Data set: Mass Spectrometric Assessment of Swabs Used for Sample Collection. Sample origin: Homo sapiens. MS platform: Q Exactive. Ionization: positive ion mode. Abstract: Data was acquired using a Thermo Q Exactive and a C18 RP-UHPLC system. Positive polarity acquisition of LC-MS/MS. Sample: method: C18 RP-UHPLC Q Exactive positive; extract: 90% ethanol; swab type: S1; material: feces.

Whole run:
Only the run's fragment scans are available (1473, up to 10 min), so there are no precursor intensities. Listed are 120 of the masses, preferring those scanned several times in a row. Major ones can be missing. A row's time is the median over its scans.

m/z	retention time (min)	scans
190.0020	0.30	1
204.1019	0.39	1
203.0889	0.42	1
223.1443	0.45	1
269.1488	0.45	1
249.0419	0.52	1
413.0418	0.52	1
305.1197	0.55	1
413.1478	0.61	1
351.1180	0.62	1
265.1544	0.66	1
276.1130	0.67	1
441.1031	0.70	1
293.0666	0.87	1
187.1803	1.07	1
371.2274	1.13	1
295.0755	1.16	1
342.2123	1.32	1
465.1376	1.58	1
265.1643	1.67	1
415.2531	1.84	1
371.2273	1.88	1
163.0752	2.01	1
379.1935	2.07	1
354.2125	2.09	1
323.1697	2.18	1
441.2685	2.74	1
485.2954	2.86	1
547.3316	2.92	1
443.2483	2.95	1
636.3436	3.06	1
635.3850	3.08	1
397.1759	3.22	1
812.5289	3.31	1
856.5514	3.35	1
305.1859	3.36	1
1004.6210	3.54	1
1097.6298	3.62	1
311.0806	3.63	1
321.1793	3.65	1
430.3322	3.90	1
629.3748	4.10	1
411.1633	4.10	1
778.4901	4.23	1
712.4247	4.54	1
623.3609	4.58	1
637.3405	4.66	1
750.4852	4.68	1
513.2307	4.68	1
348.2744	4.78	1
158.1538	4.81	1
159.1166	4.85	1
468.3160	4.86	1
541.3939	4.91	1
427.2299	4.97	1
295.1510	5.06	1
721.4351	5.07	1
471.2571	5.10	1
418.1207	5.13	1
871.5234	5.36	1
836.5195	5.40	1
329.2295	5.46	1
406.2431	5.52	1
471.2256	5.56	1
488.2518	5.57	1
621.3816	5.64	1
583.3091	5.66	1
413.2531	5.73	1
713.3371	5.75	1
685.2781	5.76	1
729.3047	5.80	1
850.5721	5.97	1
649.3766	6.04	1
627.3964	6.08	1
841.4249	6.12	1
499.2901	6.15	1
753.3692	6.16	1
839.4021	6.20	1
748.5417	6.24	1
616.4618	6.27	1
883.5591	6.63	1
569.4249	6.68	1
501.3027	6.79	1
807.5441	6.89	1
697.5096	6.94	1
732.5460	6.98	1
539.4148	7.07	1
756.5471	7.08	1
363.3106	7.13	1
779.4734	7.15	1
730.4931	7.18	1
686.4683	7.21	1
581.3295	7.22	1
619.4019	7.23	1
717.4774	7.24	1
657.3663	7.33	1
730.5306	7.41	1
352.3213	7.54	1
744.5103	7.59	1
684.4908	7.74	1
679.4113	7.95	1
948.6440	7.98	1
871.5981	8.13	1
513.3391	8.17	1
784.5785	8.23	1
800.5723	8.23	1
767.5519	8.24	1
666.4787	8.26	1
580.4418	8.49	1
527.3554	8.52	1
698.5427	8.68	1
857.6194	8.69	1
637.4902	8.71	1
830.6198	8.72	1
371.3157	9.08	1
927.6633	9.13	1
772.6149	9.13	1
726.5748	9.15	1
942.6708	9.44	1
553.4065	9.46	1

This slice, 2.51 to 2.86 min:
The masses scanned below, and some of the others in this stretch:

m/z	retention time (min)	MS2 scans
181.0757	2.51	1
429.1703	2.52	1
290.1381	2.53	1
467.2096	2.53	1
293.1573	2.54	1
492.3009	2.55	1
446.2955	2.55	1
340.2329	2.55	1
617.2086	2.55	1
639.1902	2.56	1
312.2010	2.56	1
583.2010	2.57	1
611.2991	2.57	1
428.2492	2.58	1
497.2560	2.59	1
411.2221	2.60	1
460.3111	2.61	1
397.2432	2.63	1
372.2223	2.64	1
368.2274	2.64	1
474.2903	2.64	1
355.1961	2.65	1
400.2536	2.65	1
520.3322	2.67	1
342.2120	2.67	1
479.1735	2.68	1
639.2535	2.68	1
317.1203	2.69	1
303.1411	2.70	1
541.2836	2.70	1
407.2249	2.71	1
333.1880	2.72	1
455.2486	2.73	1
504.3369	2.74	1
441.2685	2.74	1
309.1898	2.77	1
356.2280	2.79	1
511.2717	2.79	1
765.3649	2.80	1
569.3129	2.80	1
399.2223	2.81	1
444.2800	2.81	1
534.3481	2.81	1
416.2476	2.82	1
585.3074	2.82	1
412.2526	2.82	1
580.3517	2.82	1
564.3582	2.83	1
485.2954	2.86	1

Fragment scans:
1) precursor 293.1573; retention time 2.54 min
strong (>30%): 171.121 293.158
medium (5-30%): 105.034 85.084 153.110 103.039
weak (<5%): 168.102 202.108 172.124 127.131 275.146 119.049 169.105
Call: Tentative formulas, best first: C17H25O2S+, score 0.60. Assuming C17H25O2S+: fragment formulas: 171.121 C10H19S+, 105.034 C7H5O+. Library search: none.

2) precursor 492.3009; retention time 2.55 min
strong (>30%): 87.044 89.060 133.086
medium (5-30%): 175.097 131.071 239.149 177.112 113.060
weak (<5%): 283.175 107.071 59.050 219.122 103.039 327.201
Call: Best ion formula, uncertain: C20H46NO12+. Confidence 0.68. Likely class: Organooxygen compounds.
Annotated peaks:
  m/z 87.044 C4H7O2+
  m/z 89.060 C4H9O2+
  m/z 113.060 C6H9O2+
  m/z 131.071 C6H11O3+
  m/z 175.097 C8H15O4+
  m/z 239.149 C10H23O6+

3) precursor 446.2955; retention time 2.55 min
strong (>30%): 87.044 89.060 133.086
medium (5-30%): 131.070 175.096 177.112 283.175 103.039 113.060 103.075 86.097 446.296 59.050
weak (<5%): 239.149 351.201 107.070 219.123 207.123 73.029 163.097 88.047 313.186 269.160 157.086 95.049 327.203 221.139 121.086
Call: Ion C19H44NO10+, likely [M+NH4]+ of C19H40O10; structure open. Confidence 0.80. Likely class: Organooxygen compounds.
Annotated peaks:
  m/z 59.050 C3H7O+
  m/z 73.029 C3H5O2+
  m/z 87.044 C4H7O2+
  m/z 89.060 C4H9O2+
  m/z 103.039 C4H7O3+
  m/z 103.075 C5H11O2+
  m/z 107.070 C4H11O3+
  m/z 113.060 C6H9O2+
  m/z 131.070 C6H11O3+
  m/z 175.096 C8H15O4+
  m/z 207.123 C9H19O5+
  m/z 219.123 C10H19O5+
  m/z 239.149 C10H23O6+
  m/z 283.175 C12H27O7+
  m/z 351.201 C16H31O8+
  m/z 446.296 precursor

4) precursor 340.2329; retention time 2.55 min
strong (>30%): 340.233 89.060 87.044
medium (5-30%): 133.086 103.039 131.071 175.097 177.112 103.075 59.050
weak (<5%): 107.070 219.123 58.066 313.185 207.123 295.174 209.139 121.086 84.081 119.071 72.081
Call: Best ion formula, uncertain: C15H34NO7+. Another ion of the same compound would help confirm this. Confidence 0.56.
Annotated peaks:
  m/z 59.050 C3H7O+
  m/z 87.044 C4H7O2+
  m/z 89.060 C4H9O2+
  m/z 103.039 C4H7O3+
  m/z 103.075 C5H11O2+
  m/z 107.070 C4H11O3+
  m/z 131.071 C6H11O3+
  m/z 175.097 C8H15O4+
  m/z 340.233 precursor

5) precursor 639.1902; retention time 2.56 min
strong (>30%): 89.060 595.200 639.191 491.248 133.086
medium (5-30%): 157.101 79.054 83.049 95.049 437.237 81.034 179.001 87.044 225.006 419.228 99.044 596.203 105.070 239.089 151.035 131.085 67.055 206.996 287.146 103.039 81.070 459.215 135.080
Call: Losses from the precursor: CO2 to 595.200. Low-mass fragments fit 157.101 C12H13+, 135.080 C9H11O+, 131.085 C10H11+, 105.070 C8H9+, 103.039 C4H7O3+, 99.044 C5H7O2+, 95.049 C6H7O+, 89.060 C4H9O2+, 87.044 C4H7O2+, 83.049 C5H7O+, 81.070 C6H9+, 81.034 C5H5O+, 79.054 C6H7+, 67.055 C5H7+. Possible markers: 89.060 (polyethylene glycol unit). Tentative formulas, best first: C28H40NaO11S2+, score 0.12. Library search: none.

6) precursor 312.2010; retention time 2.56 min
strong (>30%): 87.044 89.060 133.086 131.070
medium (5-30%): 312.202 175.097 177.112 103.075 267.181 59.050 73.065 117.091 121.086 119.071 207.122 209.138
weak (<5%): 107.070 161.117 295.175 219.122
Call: Ion C13H30NO7+, likely [M+NH4]+ of C13H26O7; structure open. Confidence 0.79.
Annotated peaks:
  m/z 59.050 C3H7O+
  m/z 73.065 C4H9O+
  m/z 87.044 C4H7O2+
  m/z 89.060 C4H9O2+
  m/z 103.075 C5H11O2+
  m/z 117.091 C6H13O2+
  m/z 119.071 C5H11O3+
  m/z 121.086 C5H13O3+
  m/z 131.070 C6H11O3+
  m/z 207.122 C9H19O5+
  m/z 209.138 C9H21O5+
  m/z 267.181 C12H27O6+ (loss of CH3NO)
  m/z 312.202 precursor
Structure candidates for C13H26O7 [M+NH4]+, most likely first:
  29% COCCOCCOCCOCCOCCC(=O)OC
  4% OCCOCCOCCOCCOCCOCC1CO1
  4% COCCOCCOCCOCCOCCOCC=O
  63% something else

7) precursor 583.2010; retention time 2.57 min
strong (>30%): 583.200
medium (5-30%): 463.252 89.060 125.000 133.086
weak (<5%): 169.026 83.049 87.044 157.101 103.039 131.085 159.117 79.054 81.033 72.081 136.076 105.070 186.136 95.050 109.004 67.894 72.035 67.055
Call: Low-mass fragments fit 159.117 C12H15+, 157.101 C12H13+, 136.076 C8H10NO+, 131.085 C10H11+, 105.070 C8H9+, 103.039 C4H7O3+, 95.050 C6H7O+, 89.060 C4H9O2+, 87.044 C4H7O2+, 83.049 C5H7O+, 81.033 C5H5O+, 79.054 C6H7+, 72.081 C4H10N+, 67.055 C5H7+. Possible markers: 89.060 (polyethylene glycol unit). No confident formula. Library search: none.

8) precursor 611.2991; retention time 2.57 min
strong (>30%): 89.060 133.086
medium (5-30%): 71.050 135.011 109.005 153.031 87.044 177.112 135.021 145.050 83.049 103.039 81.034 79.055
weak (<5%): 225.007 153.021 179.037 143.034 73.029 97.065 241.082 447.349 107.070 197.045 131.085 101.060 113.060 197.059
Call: Low-mass fragments fit 145.050 C6H9O4+, 103.039 C4H7O3+, 89.060 C4H9O2+, 87.044 C4H7O2+, 83.049 C5H7O+, 81.034 C5H5O+, 79.055 C6H7+, 71.050 C4H7O+. Possible markers: 89.060 (polyethylene glycol unit). Tentative formulas, best first: C33H48NaO7S+, score 0.13. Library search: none.

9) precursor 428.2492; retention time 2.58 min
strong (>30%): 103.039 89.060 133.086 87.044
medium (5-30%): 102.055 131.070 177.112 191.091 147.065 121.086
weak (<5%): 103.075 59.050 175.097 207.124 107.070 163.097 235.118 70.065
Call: Ion C18H38NO10+, likely [M+NH4]+ of C18H34O10; structure open. Confidence 0.89.
Annotated peaks:
  m/z 59.050 C3H7O+
  m/z 87.044 C4H7O2+
  m/z 89.060 C4H9O2+
  m/z 103.039 C4H7O3+
  m/z 103.075 C5H11O2+
  m/z 121.086 C5H13O3+
  m/z 131.070 C6H11O3+
  m/z 147.065 C6H11O4+
  m/z 175.097 C8H15O4+
  m/z 191.091 C8H15O5+
Structure candidates for C18H34O10 [M+NH4]+, most likely first:
  19% O=C1COCCOCCOCCOCCOCCOCCOCCOCCO1 (in silico)
  81% something else

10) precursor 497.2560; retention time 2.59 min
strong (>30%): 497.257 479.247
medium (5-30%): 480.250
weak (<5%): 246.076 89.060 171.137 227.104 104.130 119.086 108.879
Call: [M+Na]+ of C20H42O12; a weak lead is OCCOCCOCCOCCOCCOOCCOCCOCCOCCOCCO or something close to it. Confidence 0.51. Likely class: Organooxygen compounds. Another ion of the same compound would help confirm this.
Annotated peaks:
  m/z 479.247 C20H40NaO11+ (loss of H2O)
  m/z 497.257 precursor

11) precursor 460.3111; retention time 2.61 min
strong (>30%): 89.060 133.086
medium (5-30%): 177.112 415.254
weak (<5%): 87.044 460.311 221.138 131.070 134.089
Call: [M+NH4]+ of C20H42O10; best candidate, uncertain: PEG-10EO, CCOCCOCCOCCOCCOCCOCCOCCOCCOCCO. Confidence 0.55. Likely class: Organooxygen compounds.
Annotated peaks:
  m/z 87.044 C4H7O2+
  m/z 89.060 C4H9O2+
  m/z 415.254 C18H39O10+ (loss of C2H7N)
  m/z 460.311 precursor
Structure candidates for C20H42O10 [M+NH4]+, most likely first:
  55% PEG-10EO, CCOCCOCCOCCOCCOCCOCCOCCOCCOCCO
  45% something else

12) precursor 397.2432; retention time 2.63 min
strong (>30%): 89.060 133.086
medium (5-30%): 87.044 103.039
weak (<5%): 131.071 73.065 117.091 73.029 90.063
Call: Best ion formula, uncertain: C18H37O9+. Confidence 0.90.
Annotated peaks:
  m/z 87.044 C4H7O2+
  m/z 89.060 C4H9O2+
  m/z 103.039 C4H7O3+
  m/z 131.071 C6H11O3+
Structure candidates, most likely first:
  29% Nonaethylene glycol, OCCOCCOCCOCCOCCOCCOCCOCCOCCO as [M+H-H2O]+
  23% C=COCCOCCOCCOCCOCCOCCOCCOCCO as [M+H]+
  11% 1,4,7,10,13,16,19,22,25-nonaoxacycloheptacosane, C1COCCOCCOCCOCCOCCOCCOCCOCCO1 as [M+H]+
  6% CCOCCOCCOCCOCCOCCOCCOCCC(=O)OC as [M+H]+
  31% something else

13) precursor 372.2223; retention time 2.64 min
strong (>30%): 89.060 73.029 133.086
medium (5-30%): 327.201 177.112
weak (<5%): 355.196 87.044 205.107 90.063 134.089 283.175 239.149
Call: Ion C15H34NO9+, likely [M+NH4]+ of C15H30O9; structure open. Confidence 0.99. Likely class: Carboxylic acids and derivatives.
Annotated peaks:
  m/z 73.029 C3H5O2+
  m/z 89.060 C4H9O2+
  m/z 327.201 C14H31O8+ (loss of CH3NO)
Structure candidates for C15H30O9 [M+NH4]+, most likely first:
  22% O=COCCOCCOCCOCCOCCOCCOCCO (in silico)
  5% O=C(O)CCOCCOCCOCCOCCOCCOCCO
  73% something else

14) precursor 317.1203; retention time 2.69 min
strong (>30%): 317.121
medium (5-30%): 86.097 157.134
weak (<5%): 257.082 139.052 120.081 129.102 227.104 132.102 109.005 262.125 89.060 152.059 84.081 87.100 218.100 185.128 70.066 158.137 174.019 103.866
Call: Low-mass fragments fit 132.102 C6H14NO2+, 129.102 C6H13N2O+, 120.081 C8H10N+, 89.060 C4H9O2+, 86.097 C5H12N+, 84.081 C5H10N+, 70.066 C4H8N+. Possible markers: 86.097 (leucine or isoleucine immonium). Tentative formulas, best first: C10H17N6O6+, score 0.08. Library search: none.

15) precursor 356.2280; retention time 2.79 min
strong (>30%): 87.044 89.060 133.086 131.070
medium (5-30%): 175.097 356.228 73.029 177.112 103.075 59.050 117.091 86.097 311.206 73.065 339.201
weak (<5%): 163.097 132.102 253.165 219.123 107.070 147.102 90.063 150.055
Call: Ion C15H34NO8+, likely [M+NH4]+ of C15H30O8; structure open. Confidence 0.91.
Annotated peaks:
  m/z 59.050 C3H7O+
  m/z 73.029 C3H5O2+
  m/z 73.065 C4H9O+
  m/z 87.044 C4H7O2+
  m/z 89.060 C4H9O2+
  m/z 103.075 C5H11O2+
  m/z 117.091 C6H13O2+
  m/z 131.070 C6H11O3+
  m/z 163.097 C7H15O4+
  m/z 175.097 C8H15O4+
  m/z 311.206 C14H31O7+ (loss of CH3NO)
  m/z 339.201 C15H31O8+ (loss of NH3)
  m/z 356.228 precursor
Structure candidates for C15H30O8 [M+NH4]+, most likely first:
  40% COCCOCCOCCOCCOCCOCCC(=O)OC
  4% COCCOCCOCCOCCOCCOCCOCC=O
  56% something else

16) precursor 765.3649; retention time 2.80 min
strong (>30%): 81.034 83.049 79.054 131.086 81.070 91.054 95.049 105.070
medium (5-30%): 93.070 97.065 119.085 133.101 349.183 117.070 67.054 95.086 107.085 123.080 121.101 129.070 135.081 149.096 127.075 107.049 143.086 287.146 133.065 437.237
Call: Low-mass fragments fit 149.096 C10H13O+, 143.086 C11H11+, 135.081 C9H11O+, 131.086 C10H11+, 129.070 C10H9+, 127.075 C7H11O2+, 123.080 C8H11O+, 121.101 C9H13+, 119.085 C9H11+, 117.070 C9H9+, 107.085 C8H11+, 107.049 C7H7O+, 105.070 C8H9+, 97.065 C6H9O+, 95.086 C7H11+, 95.049 C6H7O+, 93.070 C7H9+, 91.054 C7H7+, 83.049 C5H7O+, 81.070 C6H9+, 81.034 C5H5O+, 79.054 C6H7+, 67.054 C5H7+. Possible markers: 91.054 (benzyl or tropylium). No confident formula. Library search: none.

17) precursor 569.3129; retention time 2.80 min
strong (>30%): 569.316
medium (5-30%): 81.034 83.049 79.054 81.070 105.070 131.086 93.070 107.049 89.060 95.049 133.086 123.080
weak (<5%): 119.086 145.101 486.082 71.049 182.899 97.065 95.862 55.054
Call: [M+Na]+ of C24H50O13, probably dodecaethylene glycol, OCCOCCOCCOCCOCCOCCOCCOCCOCCOCCOCCOCCO. Confidence 0.72. Likely class: Organooxygen compounds. Another ion of the same compound would help confirm this.
Annotated peaks:
  m/z 55.054 C4H7+
  m/z 71.049 C4H7O+
  m/z 79.054 C6H7+
  m/z 81.034 C5H5O+
  m/z 81.070 C6H9+
  m/z 83.049 C5H7O+
  m/z 89.060 C4H9O2+ from *CCOCCO
  m/z 93.070 C7H9+
  m/z 95.049 C6H7O+
  m/z 97.065 C6H9O+
  m/z 105.070 C8H9+
  m/z 107.049 C7H7O+
  m/z 119.086 C9H11+
  m/z 123.080 C8H11O+
  m/z 131.086 C10H11+
  m/z 145.101 C11H13+
  m/z 569.316 precursor

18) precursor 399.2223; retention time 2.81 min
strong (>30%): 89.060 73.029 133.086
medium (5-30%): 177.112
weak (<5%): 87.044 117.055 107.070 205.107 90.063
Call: Ion C17H35O10+, likely [M+H]+ of C17H34O10; structure open. Confidence 0.93.
Annotated peaks:
  m/z 73.029 C3H5O2+
  m/z 87.044 C4H7O2+
  m/z 89.060 C4H9O2+
Structure candidates for C17H34O10 [M+H]+, most likely first:
  17% O=COCCOCCOCCOCCOCCOCCOCCOCCO (in silico)
  15% O=C(O)CCOCCOCCOCCOCCOCCOCCOCCO
  68% something else

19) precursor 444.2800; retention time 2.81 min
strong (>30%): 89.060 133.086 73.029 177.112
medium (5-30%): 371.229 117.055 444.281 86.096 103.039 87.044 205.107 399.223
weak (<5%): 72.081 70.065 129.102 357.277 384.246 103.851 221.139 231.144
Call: Best ion formula, uncertain: C19H42NO10+. Confidence 0.61.
Annotated peaks:
  m/z 73.029 C3H5O2+
  m/z 87.044 C4H7O2+
  m/z 89.060 C4H9O2+
  m/z 103.039 C4H7O3+
  m/z 117.055 C5H9O3+
  m/z 205.107 C9H17O5+
  m/z 371.229 C19H33NO6+•
  m/z 399.223 C17H35O10+ (loss of C2H7N)
  m/z 444.281 precursor

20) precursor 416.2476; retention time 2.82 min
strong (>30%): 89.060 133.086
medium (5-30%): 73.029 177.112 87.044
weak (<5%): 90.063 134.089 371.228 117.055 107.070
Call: Elutes with scan 18, and together they fit one molecule, C17H34O10, as [M+H]+ there and [M+NH4]+ here. The ion is then C17H38NO10+.
Annotated peaks:
  m/z 73.029 C3H5O2+
  m/z 87.044 C4H7O2+
  m/z 89.060 C4H9O2+
Structure candidates for C17H34O10 [M+NH4]+, most likely first:
  21% O=COCCOCCOCCOCCOCCOCCOCCOCCO (in silico)
  79% something else

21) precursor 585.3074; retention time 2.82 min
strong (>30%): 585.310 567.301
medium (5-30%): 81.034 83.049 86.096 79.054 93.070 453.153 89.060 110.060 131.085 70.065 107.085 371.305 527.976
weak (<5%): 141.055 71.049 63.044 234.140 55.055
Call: Low-mass fragments fit 141.055 C7H9O3+, 110.060 C6H8NO+, 93.070 C7H9+, 89.060 C4H9O2+, 86.096 C5H12N+, 83.049 C5H7O+, 81.034 C5H5O+, 79.054 C6H7+, 71.049 C4H7O+, 70.065 C4H8N+, 63.044 C2H7O2+, 55.055 C4H7+. Possible markers: 89.060 (polyethylene glycol unit), 86.096 (leucine or isoleucine immonium). Tentative formulas, best first: C37H42N2NaO3+, score 0.18. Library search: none.

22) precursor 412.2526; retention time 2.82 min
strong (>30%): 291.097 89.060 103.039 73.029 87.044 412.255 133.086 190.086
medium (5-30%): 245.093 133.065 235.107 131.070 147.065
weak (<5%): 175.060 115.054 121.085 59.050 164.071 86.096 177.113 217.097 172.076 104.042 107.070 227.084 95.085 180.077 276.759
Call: Low-mass fragments fit 147.065 C6H11O4+, 131.070 C6H11O3+, 103.039 C4H7O3+, 89.060 C4H9O2+, 87.044 C4H7O2+, 73.029 C3H5O2+. Possible markers: 89.060 (polyethylene glycol unit). No confident formula. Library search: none.

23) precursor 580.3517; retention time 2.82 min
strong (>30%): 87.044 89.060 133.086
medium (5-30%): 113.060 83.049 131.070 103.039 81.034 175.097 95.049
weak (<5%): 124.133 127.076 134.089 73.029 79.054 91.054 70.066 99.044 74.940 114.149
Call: Best ion formula, uncertain: C24H54NO14+. Confidence 0.66. Likely class: Organooxygen compounds.
Annotated peaks:
  m/z 73.029 C3H5O2+
  m/z 79.054 C6H7+
  m/z 81.034 C5H5O+
  m/z 83.049 C5H7O+
  m/z 87.044 C4H7O2+
  m/z 89.060 C4H9O2+
  m/z 91.054 C7H7+
  m/z 95.049 C6H7O+
  m/z 103.039 C4H7O3+
  m/z 113.060 C6H9O2+
  m/z 127.076 C7H11O2+
  m/z 131.070 C6H11O3+
  m/z 175.097 C8H15O4+
Structure candidates for C24H50O14 [M+NH4]+, most likely first:
  20% OCCOCCOCCOCCOCCOCCOCCOCCOCCOCCOCCOCCOO
  4% OCCOCCOCCOCCOCCOCCOOCCOCCOCCOCCOCCOCCO
  76% something else

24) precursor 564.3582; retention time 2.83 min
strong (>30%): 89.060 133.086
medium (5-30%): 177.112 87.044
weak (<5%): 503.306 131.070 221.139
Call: Elutes with scan 17, and the two masses fit one molecule, C24H50O13, as [M+Na]+ there and [M+NH4]+ here. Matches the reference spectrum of dodecaethylene glycol. Formula C24H50O13, ion [M+NH4]+, structure OCCOCCOCCOCCOCCOCCOCCOCCOCCOCCOCCOCCO. Class: Organic oxygen compounds / Organooxygen compounds.
Annotated peaks:
  m/z 87.044 C4H7O2+
  m/z 89.060 C4H9O2+ from *CCOCCO
  m/z 131.070 C6H11O3+
  m/z 221.139 C10H21O5+ from *CCOCCOCCOCCOCCO
  m/z 503.306 C22H47O12+ from *OCCOCCOCCOCCOCCOCCOCCOCCOCCOCCOCCO

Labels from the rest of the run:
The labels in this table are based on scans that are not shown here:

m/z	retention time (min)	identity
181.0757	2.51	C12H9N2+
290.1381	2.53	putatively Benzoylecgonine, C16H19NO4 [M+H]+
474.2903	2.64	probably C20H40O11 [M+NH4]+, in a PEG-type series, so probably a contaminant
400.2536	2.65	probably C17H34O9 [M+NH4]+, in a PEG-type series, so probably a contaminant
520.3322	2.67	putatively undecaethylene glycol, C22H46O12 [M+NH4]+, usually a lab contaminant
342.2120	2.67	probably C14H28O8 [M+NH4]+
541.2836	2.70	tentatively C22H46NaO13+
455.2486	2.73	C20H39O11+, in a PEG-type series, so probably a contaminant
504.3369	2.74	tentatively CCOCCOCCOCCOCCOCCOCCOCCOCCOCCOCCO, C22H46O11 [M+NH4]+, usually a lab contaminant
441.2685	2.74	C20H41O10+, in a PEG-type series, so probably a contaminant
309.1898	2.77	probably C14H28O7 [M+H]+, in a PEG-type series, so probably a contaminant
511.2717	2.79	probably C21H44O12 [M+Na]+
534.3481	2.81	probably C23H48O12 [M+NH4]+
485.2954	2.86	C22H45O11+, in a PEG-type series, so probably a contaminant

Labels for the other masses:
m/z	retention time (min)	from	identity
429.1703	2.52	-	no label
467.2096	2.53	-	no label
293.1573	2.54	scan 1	no label
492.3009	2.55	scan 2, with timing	probably [M+NH4]+ of the molecule that gives 497.2560 (tentatively OCCOCCOCCOCCOCCOOCCOCCOCCOCCOCCO or an isomer), usually a lab contaminant
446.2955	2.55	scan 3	probably C19H40O10 [M+NH4]+
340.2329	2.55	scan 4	tentatively C15H34NO7+
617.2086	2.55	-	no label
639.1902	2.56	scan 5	no label
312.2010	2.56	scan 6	probably C13H26O7 [M+NH4]+, in a PEG-type series, so probably a contaminant
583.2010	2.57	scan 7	no label
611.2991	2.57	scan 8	no label
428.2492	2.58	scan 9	probably C18H34O10 [M+NH4]+
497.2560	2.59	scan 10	tentatively OCCOCCOCCOCCOCCOOCCOCCOCCOCCOCCO or an isomer, C20H42O12 [M+Na]+, usually a lab contaminant
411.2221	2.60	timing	probably [M+H]+ of the molecule that gives 428.2492 (C18H34O10)
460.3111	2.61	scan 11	tentatively PEG-10EO, C20H42O10 [M+NH4]+, usually a lab contaminant
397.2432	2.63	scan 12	tentatively C18H37O9+, in a PEG-type series, so probably a contaminant
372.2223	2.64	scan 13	probably C15H30O9 [M+NH4]+
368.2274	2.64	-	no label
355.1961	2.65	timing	probably [M+H]+ of the molecule that gives 372.2223 (C15H30O9)
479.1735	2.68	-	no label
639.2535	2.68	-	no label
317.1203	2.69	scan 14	no label
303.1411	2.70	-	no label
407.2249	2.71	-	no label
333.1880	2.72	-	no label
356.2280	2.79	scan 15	probably C15H30O8 [M+NH4]+, in a PEG-type series, so probably a contaminant
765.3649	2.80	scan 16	no label
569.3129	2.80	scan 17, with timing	probably [M+Na]+ of the molecule that gives 564.3582 (putatively dodecaethylene glycol), usually a lab contaminant
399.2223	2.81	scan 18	probably C17H34O10 [M+H]+, in a PEG-type series, so probably a contaminant
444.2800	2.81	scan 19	tentatively C19H42NO10+, in a PEG-type series, so probably a contaminant
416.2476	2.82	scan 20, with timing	probably [M+NH4]+ of the molecule that gives 399.2223 (C17H34O10), in a PEG-type series, so probably a contaminant
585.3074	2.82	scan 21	no label
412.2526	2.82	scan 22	no label
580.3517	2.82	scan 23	tentatively C24H54NO14+
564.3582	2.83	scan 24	putatively dodecaethylene glycol, C24H50O13 [M+NH4]+, usually a lab contaminant

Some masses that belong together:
- At 2.58 min, 2 masses probably come from one molecule, C18H34O10: 428.2492 [M+NH4]+ and 411.2221 [M+H]+.
- At 2.59 min, 2 masses probably come from one molecule, tentatively OCCOCCOCCOCCOCCOOCCOCCOCCOCCOCCO or an isomer (C20H42O12), usually a lab contaminant: 497.2560 [M+Na]+ and 492.3009 [M+NH4]+.
- At 2.64 min, 2 masses probably come from one molecule, C15H30O9: 372.2223 [M+NH4]+ and 355.1961 [M+H]+.
- At 2.81 min, 2 masses probably come from one molecule, C17H34O10, in a PEG-type series, so probably a contaminant: 399.2223 [M+H]+ and 416.2476 [M+NH4]+.
- At 2.83 min, 2 masses probably come from one molecule, putatively dodecaethylene glycol (C24H50O13), usually a lab contaminant: 564.3582 [M+NH4]+ and 569.3129 [M+Na]+.